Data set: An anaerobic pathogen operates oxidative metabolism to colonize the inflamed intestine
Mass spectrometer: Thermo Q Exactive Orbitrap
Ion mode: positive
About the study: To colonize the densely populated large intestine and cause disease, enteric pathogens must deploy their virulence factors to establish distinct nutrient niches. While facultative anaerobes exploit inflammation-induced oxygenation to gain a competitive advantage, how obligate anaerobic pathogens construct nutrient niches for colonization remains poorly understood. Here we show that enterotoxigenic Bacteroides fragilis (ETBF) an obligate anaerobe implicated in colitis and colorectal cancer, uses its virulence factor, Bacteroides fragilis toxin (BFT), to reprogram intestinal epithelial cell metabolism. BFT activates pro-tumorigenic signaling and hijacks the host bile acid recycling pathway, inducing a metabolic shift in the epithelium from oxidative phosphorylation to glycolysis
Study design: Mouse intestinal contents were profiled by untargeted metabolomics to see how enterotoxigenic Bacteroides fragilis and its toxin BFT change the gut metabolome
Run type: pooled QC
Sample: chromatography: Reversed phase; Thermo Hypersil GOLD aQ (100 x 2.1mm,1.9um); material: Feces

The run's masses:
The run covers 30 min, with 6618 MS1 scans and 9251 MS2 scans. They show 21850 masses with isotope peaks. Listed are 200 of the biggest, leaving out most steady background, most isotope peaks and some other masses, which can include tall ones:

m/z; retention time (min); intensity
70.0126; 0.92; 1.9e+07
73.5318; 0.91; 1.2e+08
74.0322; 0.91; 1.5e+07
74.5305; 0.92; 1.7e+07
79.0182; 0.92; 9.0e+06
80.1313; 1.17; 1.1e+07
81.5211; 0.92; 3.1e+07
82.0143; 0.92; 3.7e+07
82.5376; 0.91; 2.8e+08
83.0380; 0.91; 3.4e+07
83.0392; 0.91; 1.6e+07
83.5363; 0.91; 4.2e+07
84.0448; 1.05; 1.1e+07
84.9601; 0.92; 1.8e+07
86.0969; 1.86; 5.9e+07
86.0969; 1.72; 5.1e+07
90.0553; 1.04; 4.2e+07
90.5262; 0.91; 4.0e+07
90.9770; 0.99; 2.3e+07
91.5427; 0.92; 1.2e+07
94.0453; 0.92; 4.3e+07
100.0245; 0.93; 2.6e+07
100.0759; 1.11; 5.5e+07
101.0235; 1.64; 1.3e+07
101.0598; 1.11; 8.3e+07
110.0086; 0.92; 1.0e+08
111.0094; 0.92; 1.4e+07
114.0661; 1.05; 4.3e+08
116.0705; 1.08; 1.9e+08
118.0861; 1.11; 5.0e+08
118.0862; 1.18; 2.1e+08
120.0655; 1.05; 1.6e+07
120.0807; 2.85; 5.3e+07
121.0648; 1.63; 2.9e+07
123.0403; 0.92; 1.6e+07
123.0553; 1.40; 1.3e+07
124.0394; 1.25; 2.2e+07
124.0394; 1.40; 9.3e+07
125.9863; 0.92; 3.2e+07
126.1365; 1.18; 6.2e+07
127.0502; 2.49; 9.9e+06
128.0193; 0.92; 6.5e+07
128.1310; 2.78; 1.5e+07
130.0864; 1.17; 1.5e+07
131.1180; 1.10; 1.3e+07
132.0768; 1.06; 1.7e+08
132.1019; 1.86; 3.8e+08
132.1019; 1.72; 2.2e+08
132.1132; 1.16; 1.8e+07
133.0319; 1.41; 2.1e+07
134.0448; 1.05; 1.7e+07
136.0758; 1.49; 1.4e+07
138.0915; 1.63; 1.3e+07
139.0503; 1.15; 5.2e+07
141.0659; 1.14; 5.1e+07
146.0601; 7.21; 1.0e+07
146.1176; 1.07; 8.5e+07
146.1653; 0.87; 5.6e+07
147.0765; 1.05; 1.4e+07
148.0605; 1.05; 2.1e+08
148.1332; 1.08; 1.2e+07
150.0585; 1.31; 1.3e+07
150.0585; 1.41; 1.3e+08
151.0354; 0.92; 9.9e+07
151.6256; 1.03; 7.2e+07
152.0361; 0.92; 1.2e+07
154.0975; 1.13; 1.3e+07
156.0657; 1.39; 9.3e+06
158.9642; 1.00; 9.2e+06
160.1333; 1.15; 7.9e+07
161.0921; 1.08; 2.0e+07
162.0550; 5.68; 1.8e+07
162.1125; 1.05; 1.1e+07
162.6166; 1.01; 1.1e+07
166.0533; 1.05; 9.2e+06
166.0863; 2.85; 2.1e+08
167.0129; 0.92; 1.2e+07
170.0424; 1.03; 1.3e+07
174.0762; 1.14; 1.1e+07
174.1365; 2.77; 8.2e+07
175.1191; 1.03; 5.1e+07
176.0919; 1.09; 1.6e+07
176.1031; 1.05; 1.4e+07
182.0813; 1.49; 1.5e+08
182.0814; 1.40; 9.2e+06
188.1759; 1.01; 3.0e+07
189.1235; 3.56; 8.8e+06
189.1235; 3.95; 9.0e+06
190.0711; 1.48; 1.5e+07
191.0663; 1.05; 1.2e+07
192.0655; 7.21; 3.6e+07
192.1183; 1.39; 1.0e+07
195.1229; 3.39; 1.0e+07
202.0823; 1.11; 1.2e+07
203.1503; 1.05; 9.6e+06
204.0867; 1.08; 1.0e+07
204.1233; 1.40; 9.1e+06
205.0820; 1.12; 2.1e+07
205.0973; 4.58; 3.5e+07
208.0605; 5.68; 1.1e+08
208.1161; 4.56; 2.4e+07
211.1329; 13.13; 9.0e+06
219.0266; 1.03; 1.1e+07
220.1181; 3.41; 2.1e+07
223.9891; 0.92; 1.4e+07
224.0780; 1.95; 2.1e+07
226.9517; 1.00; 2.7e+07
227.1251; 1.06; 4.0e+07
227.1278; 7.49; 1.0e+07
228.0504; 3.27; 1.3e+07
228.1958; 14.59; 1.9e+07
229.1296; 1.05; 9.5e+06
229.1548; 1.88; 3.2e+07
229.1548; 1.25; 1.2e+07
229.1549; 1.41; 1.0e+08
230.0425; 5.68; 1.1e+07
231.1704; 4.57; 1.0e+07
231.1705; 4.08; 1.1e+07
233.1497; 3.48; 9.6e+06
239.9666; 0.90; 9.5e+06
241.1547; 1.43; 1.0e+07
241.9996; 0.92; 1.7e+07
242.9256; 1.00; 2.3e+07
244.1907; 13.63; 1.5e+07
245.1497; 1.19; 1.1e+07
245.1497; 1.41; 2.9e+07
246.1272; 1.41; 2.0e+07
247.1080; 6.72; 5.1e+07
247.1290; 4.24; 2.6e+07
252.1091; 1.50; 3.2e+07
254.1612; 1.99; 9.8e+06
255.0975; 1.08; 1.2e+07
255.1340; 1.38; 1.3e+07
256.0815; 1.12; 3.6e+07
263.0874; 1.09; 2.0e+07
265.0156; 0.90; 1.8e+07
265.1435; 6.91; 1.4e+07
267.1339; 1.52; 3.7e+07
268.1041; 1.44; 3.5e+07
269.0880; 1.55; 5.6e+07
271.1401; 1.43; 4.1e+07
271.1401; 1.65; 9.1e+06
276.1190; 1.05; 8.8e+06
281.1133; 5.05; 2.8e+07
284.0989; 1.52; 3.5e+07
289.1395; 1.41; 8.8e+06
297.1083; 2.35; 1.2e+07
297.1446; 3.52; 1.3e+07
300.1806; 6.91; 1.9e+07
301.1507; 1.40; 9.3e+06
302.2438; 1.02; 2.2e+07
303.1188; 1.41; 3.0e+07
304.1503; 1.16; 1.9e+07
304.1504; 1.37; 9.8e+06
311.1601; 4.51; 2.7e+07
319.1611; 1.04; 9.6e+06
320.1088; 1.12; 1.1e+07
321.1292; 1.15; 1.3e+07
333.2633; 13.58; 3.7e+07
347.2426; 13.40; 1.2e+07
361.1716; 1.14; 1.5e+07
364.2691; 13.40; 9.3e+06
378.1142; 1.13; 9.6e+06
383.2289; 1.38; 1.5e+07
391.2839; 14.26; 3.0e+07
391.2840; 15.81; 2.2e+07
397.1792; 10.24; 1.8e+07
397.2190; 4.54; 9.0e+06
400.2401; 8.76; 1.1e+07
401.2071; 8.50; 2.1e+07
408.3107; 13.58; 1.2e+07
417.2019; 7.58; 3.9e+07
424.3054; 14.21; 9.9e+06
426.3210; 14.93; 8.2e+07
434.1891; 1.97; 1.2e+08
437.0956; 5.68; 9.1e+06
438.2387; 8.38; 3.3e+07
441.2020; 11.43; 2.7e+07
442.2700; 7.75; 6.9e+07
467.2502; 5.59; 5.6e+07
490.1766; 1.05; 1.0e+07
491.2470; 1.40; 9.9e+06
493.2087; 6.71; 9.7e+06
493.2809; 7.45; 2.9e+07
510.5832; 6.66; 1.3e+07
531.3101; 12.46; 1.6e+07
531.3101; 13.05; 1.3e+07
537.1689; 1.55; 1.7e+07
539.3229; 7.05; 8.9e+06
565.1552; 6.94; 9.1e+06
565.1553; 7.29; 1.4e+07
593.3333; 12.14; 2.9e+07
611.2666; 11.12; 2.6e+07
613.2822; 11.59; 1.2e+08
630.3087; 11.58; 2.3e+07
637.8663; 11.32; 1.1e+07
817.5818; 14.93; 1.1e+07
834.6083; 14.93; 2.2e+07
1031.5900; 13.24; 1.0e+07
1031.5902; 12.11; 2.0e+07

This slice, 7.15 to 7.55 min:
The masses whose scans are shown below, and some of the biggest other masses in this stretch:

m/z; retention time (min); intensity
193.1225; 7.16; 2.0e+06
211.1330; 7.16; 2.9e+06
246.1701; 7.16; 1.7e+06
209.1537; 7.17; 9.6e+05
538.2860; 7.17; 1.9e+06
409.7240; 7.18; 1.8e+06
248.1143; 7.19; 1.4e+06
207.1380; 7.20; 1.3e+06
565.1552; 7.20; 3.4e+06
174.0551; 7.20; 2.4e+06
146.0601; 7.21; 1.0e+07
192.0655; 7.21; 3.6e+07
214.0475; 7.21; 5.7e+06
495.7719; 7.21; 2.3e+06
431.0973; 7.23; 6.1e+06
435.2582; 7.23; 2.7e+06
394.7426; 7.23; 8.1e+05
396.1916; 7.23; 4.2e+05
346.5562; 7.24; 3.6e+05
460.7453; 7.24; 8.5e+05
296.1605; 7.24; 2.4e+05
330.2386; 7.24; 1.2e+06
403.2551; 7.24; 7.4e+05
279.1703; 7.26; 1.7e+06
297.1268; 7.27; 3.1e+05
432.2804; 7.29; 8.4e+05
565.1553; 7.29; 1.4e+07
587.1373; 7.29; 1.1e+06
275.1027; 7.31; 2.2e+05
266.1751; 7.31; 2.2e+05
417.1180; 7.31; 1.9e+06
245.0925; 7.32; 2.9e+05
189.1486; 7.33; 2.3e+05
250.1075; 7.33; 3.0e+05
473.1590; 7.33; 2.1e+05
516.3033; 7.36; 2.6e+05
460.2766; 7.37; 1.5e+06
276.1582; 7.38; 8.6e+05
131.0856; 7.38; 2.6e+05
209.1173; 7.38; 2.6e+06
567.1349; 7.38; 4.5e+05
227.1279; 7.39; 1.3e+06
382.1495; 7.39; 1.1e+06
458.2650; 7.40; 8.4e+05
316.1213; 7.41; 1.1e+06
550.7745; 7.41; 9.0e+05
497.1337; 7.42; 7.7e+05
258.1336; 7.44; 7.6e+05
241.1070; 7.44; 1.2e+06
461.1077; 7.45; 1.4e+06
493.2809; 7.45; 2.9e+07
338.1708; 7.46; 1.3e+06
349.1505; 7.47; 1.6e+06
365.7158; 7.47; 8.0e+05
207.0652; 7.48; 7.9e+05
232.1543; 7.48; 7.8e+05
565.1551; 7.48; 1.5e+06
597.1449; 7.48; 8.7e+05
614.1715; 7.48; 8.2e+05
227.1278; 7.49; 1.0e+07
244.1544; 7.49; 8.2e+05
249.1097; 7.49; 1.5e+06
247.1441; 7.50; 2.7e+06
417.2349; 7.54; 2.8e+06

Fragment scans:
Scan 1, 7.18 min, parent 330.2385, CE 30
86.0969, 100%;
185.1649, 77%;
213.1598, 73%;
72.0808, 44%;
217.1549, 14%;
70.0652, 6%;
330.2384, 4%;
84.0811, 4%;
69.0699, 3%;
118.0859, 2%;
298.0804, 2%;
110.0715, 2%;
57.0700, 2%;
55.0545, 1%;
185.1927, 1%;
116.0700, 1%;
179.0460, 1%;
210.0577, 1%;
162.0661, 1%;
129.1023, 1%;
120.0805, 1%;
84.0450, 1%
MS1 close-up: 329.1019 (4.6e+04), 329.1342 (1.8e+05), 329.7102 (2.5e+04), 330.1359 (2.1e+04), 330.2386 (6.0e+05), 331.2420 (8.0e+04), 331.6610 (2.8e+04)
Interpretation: C16H32N3O4+; most likely C16H31N3O4 as [M+H]+. No structure assigned.
Structure candidates for C16H31N3O4 [M+H]+, most likely first:
Leu-Val-Val, CC(C)CC(N)C(=O)NC(C(=O)NC(C(=O)O)C(C)C)C(C)C 0.11
Ile-Val-Val, CCC(C)C(N)C(=O)NC(C(=O)NC(C(=O)O)C(C)C)C(C)C 0.05
Val-Ile-Val, CCC(C)C(NC(=O)C(N)C(C)C)C(=O)NC(C(=O)O)C(C)C 0.05
Val-Leu-Val, CC(C)CC(NC(=O)C(N)C(C)C)C(=O)NC(C(=O)O)C(C)C 0.03
other 0.76
Peak formulas, by exact mass:
330.2384 C16H32N3O4+ (precursor)
217.1549 C10H21N2O3+ (loss of C6H11NO)
213.1598 C11H21N2O2+ (loss of C5H11NO2)
185.1649 C10H21N2O+ (loss of C6H11NO3)
86.0969 C5H12N+
72.0808 C4H10N+
70.0652 C4H8N+

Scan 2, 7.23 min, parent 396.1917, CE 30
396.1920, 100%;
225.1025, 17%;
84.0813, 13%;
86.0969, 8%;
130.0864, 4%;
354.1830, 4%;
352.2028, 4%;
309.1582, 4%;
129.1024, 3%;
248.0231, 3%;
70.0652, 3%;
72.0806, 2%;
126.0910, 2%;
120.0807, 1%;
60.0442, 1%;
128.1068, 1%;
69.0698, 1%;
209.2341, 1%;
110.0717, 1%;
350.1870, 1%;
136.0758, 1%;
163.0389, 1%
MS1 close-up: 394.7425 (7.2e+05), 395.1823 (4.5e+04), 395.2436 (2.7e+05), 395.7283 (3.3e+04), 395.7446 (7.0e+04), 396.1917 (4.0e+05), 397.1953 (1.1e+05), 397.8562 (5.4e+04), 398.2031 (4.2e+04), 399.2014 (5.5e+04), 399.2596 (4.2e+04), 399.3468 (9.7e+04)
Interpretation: Level 4: C22H25N3O4 | [M+H]+.
Peak formulas, by exact mass:
396.1920 C22H26N3O4+ (precursor)
352.2028 C21H26N3O2+ (loss of CO2)
350.1870 C21H24N3O2+ (loss of CH2O2)
225.1025 C14H13N2O+ (loss of C8H13NO3)
163.0389 C9H7O3+
136.0758 C8H10NO+
130.0864 C6H12NO2+
129.1024 C6H13N2O+
128.1068 C7H14NO+
126.0910 C7H12NO+
120.0807 C8H10N+
110.0717 C5H8N3+
86.0969 C5H12N+
84.0813 C5H10N+
72.0806 C4H10N+
70.0652 C4H8N+
69.0698 C5H9+
60.0442 C2H6NO+

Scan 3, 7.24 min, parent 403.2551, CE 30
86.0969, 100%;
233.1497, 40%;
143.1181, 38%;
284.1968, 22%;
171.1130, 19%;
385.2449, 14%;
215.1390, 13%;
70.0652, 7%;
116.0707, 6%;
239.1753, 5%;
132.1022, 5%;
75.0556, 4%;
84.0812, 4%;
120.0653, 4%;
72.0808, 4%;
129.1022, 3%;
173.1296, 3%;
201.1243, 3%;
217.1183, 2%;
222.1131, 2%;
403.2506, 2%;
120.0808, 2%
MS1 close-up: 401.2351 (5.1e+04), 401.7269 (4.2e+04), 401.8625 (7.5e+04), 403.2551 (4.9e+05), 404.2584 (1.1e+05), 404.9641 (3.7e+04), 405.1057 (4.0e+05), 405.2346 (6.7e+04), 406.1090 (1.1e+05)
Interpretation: C18H35N4O6+; most likely C18H34N4O6 as [M+H]+. No structure assigned. Class: Polypeptides.
Peak formulas, by exact mass:
403.2506 C18H35N4O6+ (precursor)
385.2449 C18H33N4O5+ (loss of H2O)
284.1968 C14H26N3O3+ (loss of C4H9NO3)
239.1753 C13H23N2O2+ (loss of C5H12N2O4)
233.1497 C10H21N2O4+ (loss of C8H14N2O2)
215.1390 C10H19N2O3+ (loss of C8H16N2O3)
171.1130 C8H15N2O2+
143.1181 C7H15N2O+
132.1022 C6H14NO2+
116.0707 C5H10NO2+
86.0969 C5H12N+
84.0812 C5H10N+
75.0556 C2H7N2O+
70.0652 C4H8N+

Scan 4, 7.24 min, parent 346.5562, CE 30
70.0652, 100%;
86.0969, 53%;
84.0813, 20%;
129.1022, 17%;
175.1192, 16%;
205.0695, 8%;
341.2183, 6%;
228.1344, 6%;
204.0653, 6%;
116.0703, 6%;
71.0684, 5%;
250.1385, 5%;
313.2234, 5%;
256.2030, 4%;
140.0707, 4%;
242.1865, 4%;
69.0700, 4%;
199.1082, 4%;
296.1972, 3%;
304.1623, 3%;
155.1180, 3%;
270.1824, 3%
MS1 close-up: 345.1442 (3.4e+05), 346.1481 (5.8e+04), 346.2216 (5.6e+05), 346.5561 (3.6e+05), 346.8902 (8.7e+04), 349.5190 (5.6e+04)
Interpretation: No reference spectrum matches. No confident formula. Small ions: 129.1022 C6H13N2O+, 116.0703 C5H10NO2+, 86.0969 C5H12N+, 84.0813 C5H10N+, 70.0652 C4H8N+. The spectrum may be mixed.

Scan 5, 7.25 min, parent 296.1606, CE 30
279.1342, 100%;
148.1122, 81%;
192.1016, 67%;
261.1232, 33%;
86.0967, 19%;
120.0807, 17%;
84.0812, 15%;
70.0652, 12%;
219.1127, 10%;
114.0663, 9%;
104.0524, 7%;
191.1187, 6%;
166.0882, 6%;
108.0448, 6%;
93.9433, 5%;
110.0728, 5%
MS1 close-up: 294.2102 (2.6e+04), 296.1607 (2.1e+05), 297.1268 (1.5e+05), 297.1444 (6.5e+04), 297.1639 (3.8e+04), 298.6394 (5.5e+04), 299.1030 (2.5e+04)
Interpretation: C14H22N3O4+; most likely C14H18N2O4 as [M+NH4]+. No structure assigned.
Peak formulas, by exact mass:
279.1342 C14H19N2O4+ (loss of NH3)
261.1232 C14H17N2O3+ (loss of H2O + NH3)
219.1127 C12H15N2O2+ (loss of C2H7NO2)
192.1016 C11H14NO2+ (loss of C3H8N2O2)
191.1187 C11H15N2O+ (loss of C3H7NO3)
148.1122 C10H14N+ (loss of C4H8N2O4)
120.0807 C8H10N+ (loss of C6H12N2O4)
114.0663 C4H8N3O+ (loss of C10H14O3)
108.0448 C6H6NO+ (loss of C8H16N2O3)
86.0967 C5H12N+
84.0812 C5H10N+
70.0652 C4H8N+

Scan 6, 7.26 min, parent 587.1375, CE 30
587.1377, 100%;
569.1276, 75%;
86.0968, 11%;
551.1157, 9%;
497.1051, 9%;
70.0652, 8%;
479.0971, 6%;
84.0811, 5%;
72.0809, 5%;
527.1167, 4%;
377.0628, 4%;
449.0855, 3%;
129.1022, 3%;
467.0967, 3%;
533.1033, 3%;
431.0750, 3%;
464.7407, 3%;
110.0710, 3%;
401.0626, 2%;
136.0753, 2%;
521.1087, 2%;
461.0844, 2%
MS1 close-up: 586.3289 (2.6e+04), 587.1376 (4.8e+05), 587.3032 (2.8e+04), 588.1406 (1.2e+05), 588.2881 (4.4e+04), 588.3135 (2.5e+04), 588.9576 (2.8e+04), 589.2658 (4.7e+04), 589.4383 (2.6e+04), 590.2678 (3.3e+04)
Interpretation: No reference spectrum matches. No confident formula. Mass differences fit H2O to 569.1276, 2 H2O to 551.1157. Small ions: 86.0968 C5H12N+, 84.0811 C5H10N+, 72.0809 C4H10N+, 70.0652 C4H8N+.

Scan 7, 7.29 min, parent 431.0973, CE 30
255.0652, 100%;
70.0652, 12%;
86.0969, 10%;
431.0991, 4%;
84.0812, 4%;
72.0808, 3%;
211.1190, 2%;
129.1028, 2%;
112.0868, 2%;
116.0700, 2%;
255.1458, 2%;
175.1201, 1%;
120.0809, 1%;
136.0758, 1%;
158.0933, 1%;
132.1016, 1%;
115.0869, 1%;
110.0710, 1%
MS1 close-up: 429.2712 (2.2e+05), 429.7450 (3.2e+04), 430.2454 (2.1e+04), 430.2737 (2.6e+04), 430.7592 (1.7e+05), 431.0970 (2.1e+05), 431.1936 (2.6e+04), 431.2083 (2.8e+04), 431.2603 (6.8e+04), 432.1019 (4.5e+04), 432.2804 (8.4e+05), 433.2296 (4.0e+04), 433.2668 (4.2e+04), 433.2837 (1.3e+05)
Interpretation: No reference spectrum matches. No confident formula. Mass differences fit C6H8O6 to 255.0652. Small ions: 86.0969 C5H12N+, 70.0652 C4H8N+. The spectrum may be mixed.

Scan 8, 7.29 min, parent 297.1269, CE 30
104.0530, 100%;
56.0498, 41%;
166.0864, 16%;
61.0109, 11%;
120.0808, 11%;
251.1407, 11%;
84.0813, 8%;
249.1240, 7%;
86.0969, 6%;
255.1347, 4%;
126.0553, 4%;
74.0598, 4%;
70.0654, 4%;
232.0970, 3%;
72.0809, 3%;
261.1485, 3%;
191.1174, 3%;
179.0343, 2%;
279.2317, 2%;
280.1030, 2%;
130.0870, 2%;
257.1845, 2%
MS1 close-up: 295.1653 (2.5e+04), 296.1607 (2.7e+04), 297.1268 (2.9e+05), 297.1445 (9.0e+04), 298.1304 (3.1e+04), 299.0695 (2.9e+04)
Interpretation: [M+H]+ of H-Met-Phe-OH (C14H20N2O3S); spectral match. CSCCC(N)C(=O)NC(Cc1ccccc1)C(=O)O. Belongs to Organic acids and derivatives > Carboxylic acids and derivatives.
Peak formulas, by exact mass:
249.1240 C13H17N2O3+ (loss of CH4S)
232.0970 C13H14NO3+
166.0864 C9H12NO2+ (piece *NC(Cc1ccccc1)C(=O)O)
120.0808 C8H10N+ phenylalanine immonium
104.0530 C4H10NS+ (piece *C(N)CCSC)
86.0969 C5H12N+
84.0813 C5H10N+
74.0598 C3H8NO+
72.0809 C4H10N+
70.0654 C4H8N+
61.0109 C2H5S+
56.0498 C3H6N+

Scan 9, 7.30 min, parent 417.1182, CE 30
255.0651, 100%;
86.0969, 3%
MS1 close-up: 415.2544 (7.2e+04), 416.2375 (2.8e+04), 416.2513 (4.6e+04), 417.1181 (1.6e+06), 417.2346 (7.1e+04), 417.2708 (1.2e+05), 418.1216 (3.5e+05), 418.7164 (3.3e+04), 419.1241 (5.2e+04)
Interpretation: Composition C21H21O9+; not identified further.
Structure candidates for C21H20O9 [M+H]+, most likely first:
Daidzin, O=c1c(-c2ccc(O)cc2)coc2cc(OC3OC(CO)C(O)C(O)C3O)ccc12 0.16
other 0.84
Peak formulas, by exact mass:
255.0651 C15H11O4+ (loss of C6H10O5)

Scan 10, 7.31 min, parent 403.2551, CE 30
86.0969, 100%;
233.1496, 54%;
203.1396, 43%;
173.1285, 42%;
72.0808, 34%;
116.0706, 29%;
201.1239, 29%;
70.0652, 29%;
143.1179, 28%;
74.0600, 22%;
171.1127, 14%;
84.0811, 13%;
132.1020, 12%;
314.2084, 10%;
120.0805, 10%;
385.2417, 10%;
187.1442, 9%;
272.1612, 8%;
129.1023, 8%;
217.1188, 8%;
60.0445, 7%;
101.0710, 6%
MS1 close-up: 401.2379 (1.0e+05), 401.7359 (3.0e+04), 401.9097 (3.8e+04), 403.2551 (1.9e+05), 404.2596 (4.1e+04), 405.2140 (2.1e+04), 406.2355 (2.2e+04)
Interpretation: C18H35N4O6+; most likely C18H34N4O6 as [M+H]+. No structure assigned.
Peak formulas, by exact mass:
314.2084 C15H28N3O4+ (loss of C3H7NO2)
272.1612 C12H22N3O4+ (loss of C6H13NO2)
233.1496 C10H21N2O4+ (loss of C8H14N2O2)
217.1188 C9H17N2O4+ (loss of C9H18N2O2)
203.1396 C9H19N2O3+
201.1239 C9H17N2O3+
187.1442 C9H19N2O2+
173.1285 C8H17N2O2+
171.1127 C8H15N2O2+
143.1179 C7H15N2O+
132.1020 C6H14NO2+
129.1023 C6H13N2O+
120.0805 C8H10N+
116.0706 C5H10NO2+
101.0710 C4H9N2O+
86.0969 C5H12N+
84.0811 C5H10N+
74.0600 C3H8NO+
72.0808 C4H10N+
70.0652 C4H8N+
60.0445 C2H6NO+

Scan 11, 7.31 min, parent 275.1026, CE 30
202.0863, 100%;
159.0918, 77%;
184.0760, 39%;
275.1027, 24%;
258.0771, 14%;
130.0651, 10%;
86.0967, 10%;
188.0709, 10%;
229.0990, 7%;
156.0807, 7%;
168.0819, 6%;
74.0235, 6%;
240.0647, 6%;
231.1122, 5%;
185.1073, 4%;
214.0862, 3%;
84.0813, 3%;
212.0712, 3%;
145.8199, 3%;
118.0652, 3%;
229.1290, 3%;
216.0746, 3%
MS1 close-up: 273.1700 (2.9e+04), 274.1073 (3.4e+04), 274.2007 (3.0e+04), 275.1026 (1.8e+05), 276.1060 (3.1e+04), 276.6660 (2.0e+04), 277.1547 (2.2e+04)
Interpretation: Formula C14H14N2O4 ([M+H]+), rings plus double bonds: 9. No structure assigned.
Peak formulas, by exact mass:
275.1027 C14H15N2O4+ (precursor)
258.0771 C14H12NO4+ (loss of NH3)
231.1122 C13H15N2O2+ (loss of CO2)
202.0863 C12H12NO2+ (loss of C2H3NO2)
188.0709 C11H10NO2+ (loss of C3H5NO2)
185.1073 C12H13N2+ (loss of C2H2O4)
184.0760 C12H10NO+ (loss of C2H5NO3)
168.0819 C12H10N+ (loss of C2H5NO4)
159.0918 C10H11N2+ (loss of C4H4O4)
156.0807 C11H10N+ (loss of C3H5NO4)
130.0651 C9H8N+ (loss of C5H7NO4)
74.0235 C2H4NO2+

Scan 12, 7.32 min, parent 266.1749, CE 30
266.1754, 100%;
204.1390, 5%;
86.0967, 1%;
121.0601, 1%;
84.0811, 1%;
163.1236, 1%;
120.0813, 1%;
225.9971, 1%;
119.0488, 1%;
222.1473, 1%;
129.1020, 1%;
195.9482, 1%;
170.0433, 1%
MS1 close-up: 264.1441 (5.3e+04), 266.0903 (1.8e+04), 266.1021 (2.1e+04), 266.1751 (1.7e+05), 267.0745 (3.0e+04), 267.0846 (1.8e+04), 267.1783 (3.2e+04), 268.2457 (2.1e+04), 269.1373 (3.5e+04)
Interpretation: Ion formula probably C15H24NO3+.
Peak formulas, by exact mass:
266.1754 C15H24NO3+ (precursor)
204.1390 C13H18NO+ (loss of C2H6O2)
120.0813 C8H10N+ (loss of C7H14O3)
119.0488 C8H7O+ (loss of C7H17NO2)
86.0967 C5H12N+ (loss of C10H12O3)
84.0811 C5H10N+ (loss of C10H14O3)

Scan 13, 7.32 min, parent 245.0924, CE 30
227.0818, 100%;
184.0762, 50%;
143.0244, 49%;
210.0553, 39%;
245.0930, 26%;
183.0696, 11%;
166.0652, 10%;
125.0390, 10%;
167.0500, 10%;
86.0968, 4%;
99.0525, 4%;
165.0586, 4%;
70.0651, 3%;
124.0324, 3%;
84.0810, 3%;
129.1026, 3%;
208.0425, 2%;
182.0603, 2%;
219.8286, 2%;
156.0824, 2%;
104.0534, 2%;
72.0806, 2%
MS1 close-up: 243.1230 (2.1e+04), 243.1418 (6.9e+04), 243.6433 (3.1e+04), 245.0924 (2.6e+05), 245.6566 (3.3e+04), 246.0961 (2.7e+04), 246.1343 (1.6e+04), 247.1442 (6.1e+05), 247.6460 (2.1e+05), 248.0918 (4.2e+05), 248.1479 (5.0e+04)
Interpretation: Formula only (level 4): C13H12N2O3, [M+H]+.
Peak formulas, by exact mass:
245.0930 C13H13N2O3+ (precursor)
227.0818 C13H11N2O2+ (loss of H2O)
210.0553 C13H8NO2+ (loss of H2O + NH3)
184.0762 C12H10NO+ (loss of CH3NO2)
167.0500 C12H7O+ (loss of CH6N2O2)
166.0652 C12H8N+ (loss of CH5NO3)

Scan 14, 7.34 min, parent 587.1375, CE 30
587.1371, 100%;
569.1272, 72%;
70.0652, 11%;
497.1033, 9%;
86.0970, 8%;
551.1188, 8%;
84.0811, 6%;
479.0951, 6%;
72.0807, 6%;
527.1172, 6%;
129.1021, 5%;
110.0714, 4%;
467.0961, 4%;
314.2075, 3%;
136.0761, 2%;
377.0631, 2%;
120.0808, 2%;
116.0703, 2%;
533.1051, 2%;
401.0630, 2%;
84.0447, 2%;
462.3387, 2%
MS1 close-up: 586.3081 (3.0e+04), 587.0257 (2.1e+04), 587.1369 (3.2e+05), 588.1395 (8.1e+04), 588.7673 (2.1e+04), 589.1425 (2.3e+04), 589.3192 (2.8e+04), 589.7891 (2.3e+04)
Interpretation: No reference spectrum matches. No confident formula. Mass differences fit H2O to 569.1272. Small ions: 129.1021 C6H13N2O+, 110.0714 C5H8N3+, 86.0970 C5H12N+, 84.0811 C5H10N+, 72.0807 C4H10N+, 70.0652 C4H8N+.

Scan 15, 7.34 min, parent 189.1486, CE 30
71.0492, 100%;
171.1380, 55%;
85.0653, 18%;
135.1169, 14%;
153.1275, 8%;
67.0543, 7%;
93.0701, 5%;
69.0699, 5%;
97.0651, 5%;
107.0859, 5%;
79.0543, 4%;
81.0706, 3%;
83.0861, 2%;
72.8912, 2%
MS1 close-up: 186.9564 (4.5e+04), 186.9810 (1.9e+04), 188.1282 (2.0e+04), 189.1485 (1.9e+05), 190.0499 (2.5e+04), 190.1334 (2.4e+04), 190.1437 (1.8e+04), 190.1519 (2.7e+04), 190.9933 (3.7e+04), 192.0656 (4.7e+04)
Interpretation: C10H21O3+; most likely C10H20O3 as [M+H]+. No structure assigned.
Structure candidates for C10H20O3 [M+H]+, most likely first:
10-Hydroxydecanoic acid, O=C(O)CCCCCCCCCO 0.06
2,6-Dimethyl-7-octene-2,3,6-triol, C=CC(C)(O)CCC(O)C(C)(C)O 0.04
other 0.90
Peak formulas, by exact mass:
171.1380 C10H19O2+ (loss of H2O)
153.1275 C10H17O+ (loss of 2 H2O)
135.1169 C10H15+ (loss of 3 H2O)
107.0859 C8H11+
97.0651 C6H9O+
93.0701 C7H9+
85.0653 C5H9O+ (loss of C5H12O2)
79.0543 C6H7+
71.0492 C4H7O+ (loss of C6H14O2)
69.0699 C5H9+ (loss of C5H12O3)
67.0543 C5H7+

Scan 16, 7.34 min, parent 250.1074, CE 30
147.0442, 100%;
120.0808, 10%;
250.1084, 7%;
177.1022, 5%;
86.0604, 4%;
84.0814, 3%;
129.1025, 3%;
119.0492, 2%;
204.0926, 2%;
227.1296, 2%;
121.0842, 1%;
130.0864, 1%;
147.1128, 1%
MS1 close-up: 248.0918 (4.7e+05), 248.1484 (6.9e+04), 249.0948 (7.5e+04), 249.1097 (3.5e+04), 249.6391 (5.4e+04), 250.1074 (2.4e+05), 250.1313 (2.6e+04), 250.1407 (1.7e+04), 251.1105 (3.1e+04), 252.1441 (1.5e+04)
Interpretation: Composition C13H16NO4+; not identified further. May be an in-source fragment.
Peak formulas, by exact mass:
250.1084 C13H16NO4+ (precursor)
147.0442 C9H7O2+ (loss of C4H9NO2)
120.0808 C8H10N+ (loss of C5H6O4)
86.0604 C4H8NO+ (loss of C9H8O3)

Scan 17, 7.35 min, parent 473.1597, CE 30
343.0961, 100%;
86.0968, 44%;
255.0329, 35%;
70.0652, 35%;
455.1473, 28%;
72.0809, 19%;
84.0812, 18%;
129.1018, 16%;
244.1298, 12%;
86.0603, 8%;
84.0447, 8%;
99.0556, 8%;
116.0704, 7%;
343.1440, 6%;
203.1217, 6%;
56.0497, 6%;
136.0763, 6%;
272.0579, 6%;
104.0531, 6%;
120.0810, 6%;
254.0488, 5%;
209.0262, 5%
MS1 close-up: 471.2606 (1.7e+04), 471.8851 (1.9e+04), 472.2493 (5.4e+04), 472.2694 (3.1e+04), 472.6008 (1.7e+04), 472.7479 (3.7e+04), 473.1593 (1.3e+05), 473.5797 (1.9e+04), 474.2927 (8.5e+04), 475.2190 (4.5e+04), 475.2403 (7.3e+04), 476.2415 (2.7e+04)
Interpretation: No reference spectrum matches. Tentative formulas, best first: C20H29N2O9S+ 0.35. Small ions: 136.0763 C8H10NO+, 129.1018 C6H13N2O+, 120.0810 C8H10N+, 116.0704 C5H10NO2+, 99.0556 C4H7N2O+, 86.0968 C5H12N+, 86.0603 C4H8NO+, 84.0812 C5H10N+, 84.0447 C4H6NO+, 72.0809 C4H10N+, 70.0652 C4H8N+, 56.0497 C3H6N+.

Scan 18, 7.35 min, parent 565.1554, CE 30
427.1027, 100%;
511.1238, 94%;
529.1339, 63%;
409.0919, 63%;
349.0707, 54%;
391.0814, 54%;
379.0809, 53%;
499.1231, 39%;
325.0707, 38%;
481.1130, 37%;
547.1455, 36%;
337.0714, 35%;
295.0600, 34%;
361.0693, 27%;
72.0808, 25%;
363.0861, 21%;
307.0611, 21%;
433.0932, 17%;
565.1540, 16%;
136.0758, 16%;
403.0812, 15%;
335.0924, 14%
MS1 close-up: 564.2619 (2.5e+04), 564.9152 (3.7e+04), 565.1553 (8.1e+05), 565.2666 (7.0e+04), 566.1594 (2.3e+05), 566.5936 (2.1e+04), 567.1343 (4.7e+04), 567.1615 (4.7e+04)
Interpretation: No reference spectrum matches. No confident formula. Mass differences fit H2O to 547.1455, 2 H2O to 529.1339, 3 H2O to 511.1238. Small ions: 136.0758 C8H10NO+, 72.0808 C4H10N+.

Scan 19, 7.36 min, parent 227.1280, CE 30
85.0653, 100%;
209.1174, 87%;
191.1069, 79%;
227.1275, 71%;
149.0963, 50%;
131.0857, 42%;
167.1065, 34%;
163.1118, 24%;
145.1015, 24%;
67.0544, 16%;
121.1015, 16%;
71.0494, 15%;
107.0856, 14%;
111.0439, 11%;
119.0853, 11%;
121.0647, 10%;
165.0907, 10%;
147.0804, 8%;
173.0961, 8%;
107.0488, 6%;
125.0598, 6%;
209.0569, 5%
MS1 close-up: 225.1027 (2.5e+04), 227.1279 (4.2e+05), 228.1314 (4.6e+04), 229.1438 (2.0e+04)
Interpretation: Formula C12H18O4, ion [M+H]+. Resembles 12-hydroxyjasmonic acid (O=C(O)CC1CCC(=O)C1CC=CCCO) but not peak for peak; possibly an isomer.
Peak formulas, by exact mass:
227.1275 C12H19O4+ (precursor)
209.1174 C12H17O3+ (loss of H2O)
191.1069 C12H15O2+ (loss of 2 H2O)
173.0961 C12H13O+ (loss of 3 H2O)
167.1065 C10H15O2+ (loss of C2H4O2)
165.0907 C10H13O2+ (loss of C2H6O2)
163.1118 C11H15O+ (loss of CH2O2 + H2O)
149.0963 C10H13O+ (loss of C2H6O3)
147.0804 C10H11O+
145.1015 C11H13+
131.0857 C10H11+
125.0598 C7H9O2+ (loss of C5H10O2)
119.0853 C9H11+ (loss of C3H8O4)
111.0439 C6H7O2+ (loss of C6H12O2)
85.0653 C5H9O+ (loss of C7H10O3)
71.0494 C4H7O+ (loss of C8H12O3)
67.0544 C5H7+ (loss of C7H12O4)

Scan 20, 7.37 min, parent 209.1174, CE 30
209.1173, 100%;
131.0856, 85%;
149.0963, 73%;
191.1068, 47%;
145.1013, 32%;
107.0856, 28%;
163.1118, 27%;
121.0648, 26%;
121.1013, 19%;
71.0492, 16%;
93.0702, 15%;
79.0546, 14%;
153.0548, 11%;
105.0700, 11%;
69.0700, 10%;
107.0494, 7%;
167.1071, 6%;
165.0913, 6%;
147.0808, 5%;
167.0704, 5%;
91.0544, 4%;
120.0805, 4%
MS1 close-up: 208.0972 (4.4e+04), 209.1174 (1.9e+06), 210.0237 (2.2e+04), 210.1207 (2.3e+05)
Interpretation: Comes out with scan 19, and together they fit one molecule, C12H18O4, as [M+H]+ there and [M+H-H2O]+ here. The ion is then C12H17O3+.
Peak formulas, by exact mass:
209.1173 C12H17O3+ (precursor)
191.1068 C12H15O2+ (loss of H2O)
167.1071 C10H15O2+ (loss of C2H2O)
167.0704 C9H11O3+ (loss of C3H6)
165.0913 C10H13O2+ (loss of C2H4O)
163.1118 C11H15O+ (loss of CH2O2)
153.0548 C8H9O3+ (loss of C4H8)
149.0963 C10H13O+ (loss of C2H4O2)
147.0808 C10H11O+ (loss of C2H6O2)
145.1013 C11H13+ (loss of CH2O2 + H2O)
131.0856 C10H11+ (loss of C2H6O3)
121.1013 C9H13+ (loss of C3H4O3)
121.0648 C8H9O+ (loss of C4H8O2)
107.0856 C8H11+ (loss of C4H6O3)
107.0494 C7H7O+ (loss of C5H10O2)
105.0700 C8H9+ (loss of C4H8O3)
93.0702 C7H9+ (loss of C5H8O3)
91.0544 C7H7+ (loss of C5H10O3)
79.0546 C6H7+ (loss of C6H10O3)
71.0492 C4H7O+ (loss of C8H10O2)
69.0700 C5H9+ (loss of C7H8O3)

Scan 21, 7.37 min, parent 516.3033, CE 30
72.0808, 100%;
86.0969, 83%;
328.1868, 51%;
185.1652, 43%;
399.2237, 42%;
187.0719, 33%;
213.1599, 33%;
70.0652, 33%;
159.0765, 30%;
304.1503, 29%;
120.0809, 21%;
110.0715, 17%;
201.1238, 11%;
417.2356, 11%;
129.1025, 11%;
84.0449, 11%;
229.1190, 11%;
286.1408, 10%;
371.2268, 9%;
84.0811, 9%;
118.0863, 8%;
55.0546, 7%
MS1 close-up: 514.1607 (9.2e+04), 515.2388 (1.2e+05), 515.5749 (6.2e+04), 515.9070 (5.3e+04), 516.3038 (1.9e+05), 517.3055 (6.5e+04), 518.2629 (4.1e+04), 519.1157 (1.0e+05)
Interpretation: C23H42N5O8+; most likely C23H41N5O8 as [M+H]+. No structure assigned.
Peak formulas, by exact mass:
417.2356 C18H33N4O7+ (loss of C5H9NO)
399.2237 C18H31N4O6+ (loss of C5H11NO2)
328.1868 C15H26N3O5+ (loss of C8H16N2O3)
304.1503 C12H22N3O6+
286.1408 C12H20N3O5+
229.1190 C10H17N2O4+
213.1599 C11H21N2O2+
201.1238 C9H17N2O3+
187.0719 C7H11N2O4+
185.1652 C10H21N2O+
159.0765 C6H11N2O3+
129.1025 C6H13N2O+
120.0809 C8H10N+
118.0863 C5H12NO2+
110.0715 C5H8N3+
86.0969 C5H12N+
84.0811 C5H10N+
84.0449 C4H6NO+
72.0808 C4H10N+
70.0652 C4H8N+
55.0546 C4H7+

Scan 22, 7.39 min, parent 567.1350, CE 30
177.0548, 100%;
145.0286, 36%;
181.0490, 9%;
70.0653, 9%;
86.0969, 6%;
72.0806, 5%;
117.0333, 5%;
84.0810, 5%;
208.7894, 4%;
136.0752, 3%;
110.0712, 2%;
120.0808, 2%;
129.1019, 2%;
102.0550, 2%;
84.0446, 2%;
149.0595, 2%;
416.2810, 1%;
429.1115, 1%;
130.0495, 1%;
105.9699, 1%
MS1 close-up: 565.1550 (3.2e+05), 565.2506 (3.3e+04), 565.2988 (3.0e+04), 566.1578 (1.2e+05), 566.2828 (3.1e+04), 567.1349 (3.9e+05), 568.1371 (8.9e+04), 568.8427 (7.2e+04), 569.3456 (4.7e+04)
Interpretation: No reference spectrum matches. No confident formula. Small ions: 86.0969 C5H12N+, 72.0806 C4H10N+, 70.0653 C4H8N+.

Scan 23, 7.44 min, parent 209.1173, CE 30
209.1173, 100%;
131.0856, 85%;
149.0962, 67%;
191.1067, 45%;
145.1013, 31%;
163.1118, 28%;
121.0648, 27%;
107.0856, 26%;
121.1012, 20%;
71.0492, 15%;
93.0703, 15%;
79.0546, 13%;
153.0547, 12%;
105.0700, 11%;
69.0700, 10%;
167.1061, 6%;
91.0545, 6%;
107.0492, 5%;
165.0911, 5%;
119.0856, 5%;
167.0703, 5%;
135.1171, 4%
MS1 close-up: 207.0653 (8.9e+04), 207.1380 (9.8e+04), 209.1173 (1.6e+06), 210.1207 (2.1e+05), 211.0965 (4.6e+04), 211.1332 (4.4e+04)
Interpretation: Appears at about the same time as scan 19, and the two masses fit one molecule, C12H18O4, as [M+H]+ there and [M+H-H2O]+ here. The ion is then C12H17O3+.
Peak formulas, by exact mass:
209.1173 C12H17O3+ (precursor)
191.1067 C12H15O2+ (loss of H2O)
167.1061 C10H15O2+ (loss of C2H2O)
167.0703 C9H11O3+ (loss of C3H6)
165.0911 C10H13O2+ (loss of C2H4O)
163.1118 C11H15O+ (loss of CH2O2)
153.0547 C8H9O3+ (loss of C4H8)
149.0962 C10H13O+ (loss of C2H4O2)
145.1013 C11H13+ (loss of CH2O2 + H2O)
135.1171 C10H15+ (loss of C2H2O3)
131.0856 C10H11+ (loss of C2H6O3)
121.1012 C9H13+ (loss of C3H4O3)
121.0648 C8H9O+ (loss of C4H8O2)
119.0856 C9H11+ (loss of C3H6O3)
107.0856 C8H11+ (loss of C4H6O3)
107.0492 C7H7O+ (loss of C5H10O2)
105.0700 C8H9+ (loss of C4H8O3)
93.0703 C7H9+ (loss of C5H8O3)
91.0545 C7H7+ (loss of C5H10O3)
79.0546 C6H7+ (loss of C6H10O3)
71.0492 C4H7O+ (loss of C8H10O2)
69.0700 C5H9+ (loss of C7H8O3)

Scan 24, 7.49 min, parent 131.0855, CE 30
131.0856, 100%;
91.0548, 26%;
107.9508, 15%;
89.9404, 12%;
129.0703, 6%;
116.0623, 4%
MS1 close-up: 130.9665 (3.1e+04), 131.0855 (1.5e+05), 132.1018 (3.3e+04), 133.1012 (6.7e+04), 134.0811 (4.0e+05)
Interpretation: Comes out with scan 19, which has this ion among its fragments, so it may be a piece broken off in the ion source. Going by this scan only: Composition C10H11+; not identified further.

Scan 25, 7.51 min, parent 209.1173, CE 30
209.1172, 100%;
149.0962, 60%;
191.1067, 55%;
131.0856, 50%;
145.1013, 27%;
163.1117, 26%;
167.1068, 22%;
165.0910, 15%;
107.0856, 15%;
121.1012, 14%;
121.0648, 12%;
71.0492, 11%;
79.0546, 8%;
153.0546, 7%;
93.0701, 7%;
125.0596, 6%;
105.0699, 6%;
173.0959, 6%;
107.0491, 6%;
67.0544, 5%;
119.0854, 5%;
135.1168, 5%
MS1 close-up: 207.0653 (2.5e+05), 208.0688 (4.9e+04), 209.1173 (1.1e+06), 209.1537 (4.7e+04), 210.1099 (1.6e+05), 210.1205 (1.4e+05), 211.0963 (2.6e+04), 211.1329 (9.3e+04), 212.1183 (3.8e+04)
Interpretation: Appears at about the same time as scan 19, and together they fit one molecule, C12H18O4, as [M+H]+ there and [M+H-H2O]+ here. The ion is then C12H17O3+.
Peak formulas, by exact mass:
209.1172 C12H17O3+ (precursor)
191.1067 C12H15O2+ (loss of H2O)
173.0959 C12H13O+ (loss of 2 H2O)
167.1068 C10H15O2+ (loss of C2H2O)
165.0910 C10H13O2+ (loss of C2H4O)
163.1117 C11H15O+ (loss of CH2O2)
153.0546 C8H9O3+ (loss of C4H8)
149.0962 C10H13O+ (loss of C2H4O2)
145.1013 C11H13+ (loss of CH2O2 + H2O)
135.1168 C10H15+ (loss of C2H2O3)
131.0856 C10H11+ (loss of C2H6O3)
125.0596 C7H9O2+ (loss of C5H8O)
121.1012 C9H13+ (loss of C3H4O3)
121.0648 C8H9O+ (loss of C4H8O2)
119.0854 C9H11+ (loss of C3H6O3)
107.0856 C8H11+ (loss of C4H6O3)
107.0491 C7H7O+ (loss of C5H10O2)
105.0699 C8H9+ (loss of C4H8O3)
93.0701 C7H9+ (loss of C5H8O3)
79.0546 C6H7+ (loss of C6H10O3)
71.0492 C4H7O+ (loss of C8H10O2)
67.0544 C5H7+ (loss of C7H10O3)

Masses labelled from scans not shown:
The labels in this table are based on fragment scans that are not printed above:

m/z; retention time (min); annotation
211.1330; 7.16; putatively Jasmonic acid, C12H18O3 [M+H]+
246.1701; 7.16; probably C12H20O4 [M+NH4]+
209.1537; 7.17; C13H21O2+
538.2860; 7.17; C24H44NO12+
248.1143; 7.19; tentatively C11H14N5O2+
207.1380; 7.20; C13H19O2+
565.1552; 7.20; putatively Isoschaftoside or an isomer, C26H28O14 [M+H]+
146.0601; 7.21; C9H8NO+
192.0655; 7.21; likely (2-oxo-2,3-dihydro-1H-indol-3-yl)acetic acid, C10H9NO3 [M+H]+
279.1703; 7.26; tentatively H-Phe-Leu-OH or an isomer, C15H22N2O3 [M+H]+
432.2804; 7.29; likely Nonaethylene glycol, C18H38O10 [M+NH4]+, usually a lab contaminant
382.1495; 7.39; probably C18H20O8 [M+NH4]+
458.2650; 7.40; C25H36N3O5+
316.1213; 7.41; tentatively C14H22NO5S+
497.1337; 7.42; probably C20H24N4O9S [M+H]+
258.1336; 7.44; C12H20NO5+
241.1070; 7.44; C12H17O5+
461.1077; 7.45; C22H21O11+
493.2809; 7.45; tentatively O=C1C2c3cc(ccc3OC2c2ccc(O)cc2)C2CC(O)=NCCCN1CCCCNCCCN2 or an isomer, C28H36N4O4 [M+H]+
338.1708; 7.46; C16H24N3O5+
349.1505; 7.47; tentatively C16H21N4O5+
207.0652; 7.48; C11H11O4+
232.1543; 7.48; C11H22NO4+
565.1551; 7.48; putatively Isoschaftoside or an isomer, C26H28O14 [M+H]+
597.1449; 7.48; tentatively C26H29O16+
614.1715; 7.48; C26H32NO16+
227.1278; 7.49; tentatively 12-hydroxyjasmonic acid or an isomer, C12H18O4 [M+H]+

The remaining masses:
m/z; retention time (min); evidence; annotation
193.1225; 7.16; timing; probably [M+H-H2O]+ of the molecule that gives 211.1330 (putatively Jasmonic acid)
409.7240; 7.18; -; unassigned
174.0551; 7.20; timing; probably [M+H-H2O]+ of the molecule that gives 192.0655 (likely (2-oxo-2,3-dihydro-1H-indol-3-yl)acetic acid)
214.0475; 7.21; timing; probably [M+Na]+ of the molecule that gives 192.0655 (likely (2-oxo-2,3-dihydro-1H-indol-3-yl)acetic acid)
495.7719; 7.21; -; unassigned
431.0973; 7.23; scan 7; unassigned
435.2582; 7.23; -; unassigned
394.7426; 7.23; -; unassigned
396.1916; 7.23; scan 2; probably C22H25N3O4 [M+H]+
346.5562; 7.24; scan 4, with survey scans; probably an isotope peak of 346.2219
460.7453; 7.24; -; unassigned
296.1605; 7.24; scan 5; probably C14H18N2O4 [M+NH4]+
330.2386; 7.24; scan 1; probably C16H31N3O4 [M+H]+
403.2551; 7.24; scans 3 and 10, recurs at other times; probably C18H34N4O6 [M+H]+ (perhaps background, or a peak's tail)
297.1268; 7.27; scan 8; putatively H-Met-Phe-OH, C14H20N2O3S [M+H]+
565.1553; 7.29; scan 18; unassigned
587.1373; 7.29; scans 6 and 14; unassigned
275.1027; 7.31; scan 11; probably C14H14N2O4 [M+H]+
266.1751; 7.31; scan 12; tentatively C15H24NO3+
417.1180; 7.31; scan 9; C21H21O9+
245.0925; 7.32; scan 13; probably C13H12N2O3 [M+H]+
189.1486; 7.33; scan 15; probably C10H20O3 [M+H]+
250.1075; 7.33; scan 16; C13H16NO4+
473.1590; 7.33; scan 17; unassigned
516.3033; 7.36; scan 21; probably C23H41N5O8 [M+H]+
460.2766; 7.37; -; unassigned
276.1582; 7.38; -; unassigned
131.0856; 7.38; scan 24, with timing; C10H11+, probably an in-source fragment of the molecule that gives 227.1279 (tentatively 12-hydroxyjasmonic acid or an isomer)
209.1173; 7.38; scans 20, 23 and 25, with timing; probably [M+H-H2O]+ of the molecule that gives 227.1279 (tentatively 12-hydroxyjasmonic acid or an isomer)
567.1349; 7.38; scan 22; unassigned
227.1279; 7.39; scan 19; tentatively 12-hydroxyjasmonic acid or an isomer, C12H18O4 [M+H]+
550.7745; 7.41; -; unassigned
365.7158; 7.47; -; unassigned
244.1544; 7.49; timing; probably [M+NH4]+ of the molecule that gives 227.1278 (tentatively 12-hydroxyjasmonic acid or an isomer)
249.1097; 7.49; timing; probably [M+Na]+ of the molecule that gives 227.1278 (tentatively 12-hydroxyjasmonic acid or an isomer)
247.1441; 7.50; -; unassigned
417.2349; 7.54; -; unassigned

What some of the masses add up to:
- At 7.16 min, 2 masses probably come from one molecule, putatively Jasmonic acid (C12H18O3): 211.1330 [M+H]+ and 193.1225 [M+H-H2O]+.
- At 7.21 min, 3 masses probably come from one molecule, likely (2-oxo-2,3-dihydro-1H-indol-3-yl)acetic acid (C10H9NO3): 192.0655 [M+H]+, 214.0475 [M+Na]+ and 174.0551 [M+H-H2O]+.
- At 7.39 min, 3 masses probably come from one molecule, tentatively 12-hydroxyjasmonic acid or an isomer (C12H18O4): 227.1279 [M+H]+, 209.1173 [M+H-H2O]+ and 131.0856 fragment.
- At 7.49 min, 3 masses probably come from one molecule, tentatively 12-hydroxyjasmonic acid or an isomer (C12H18O4): 227.1278 [M+H]+, 249.1097 [M+Na]+ and 244.1544 [M+NH4]+.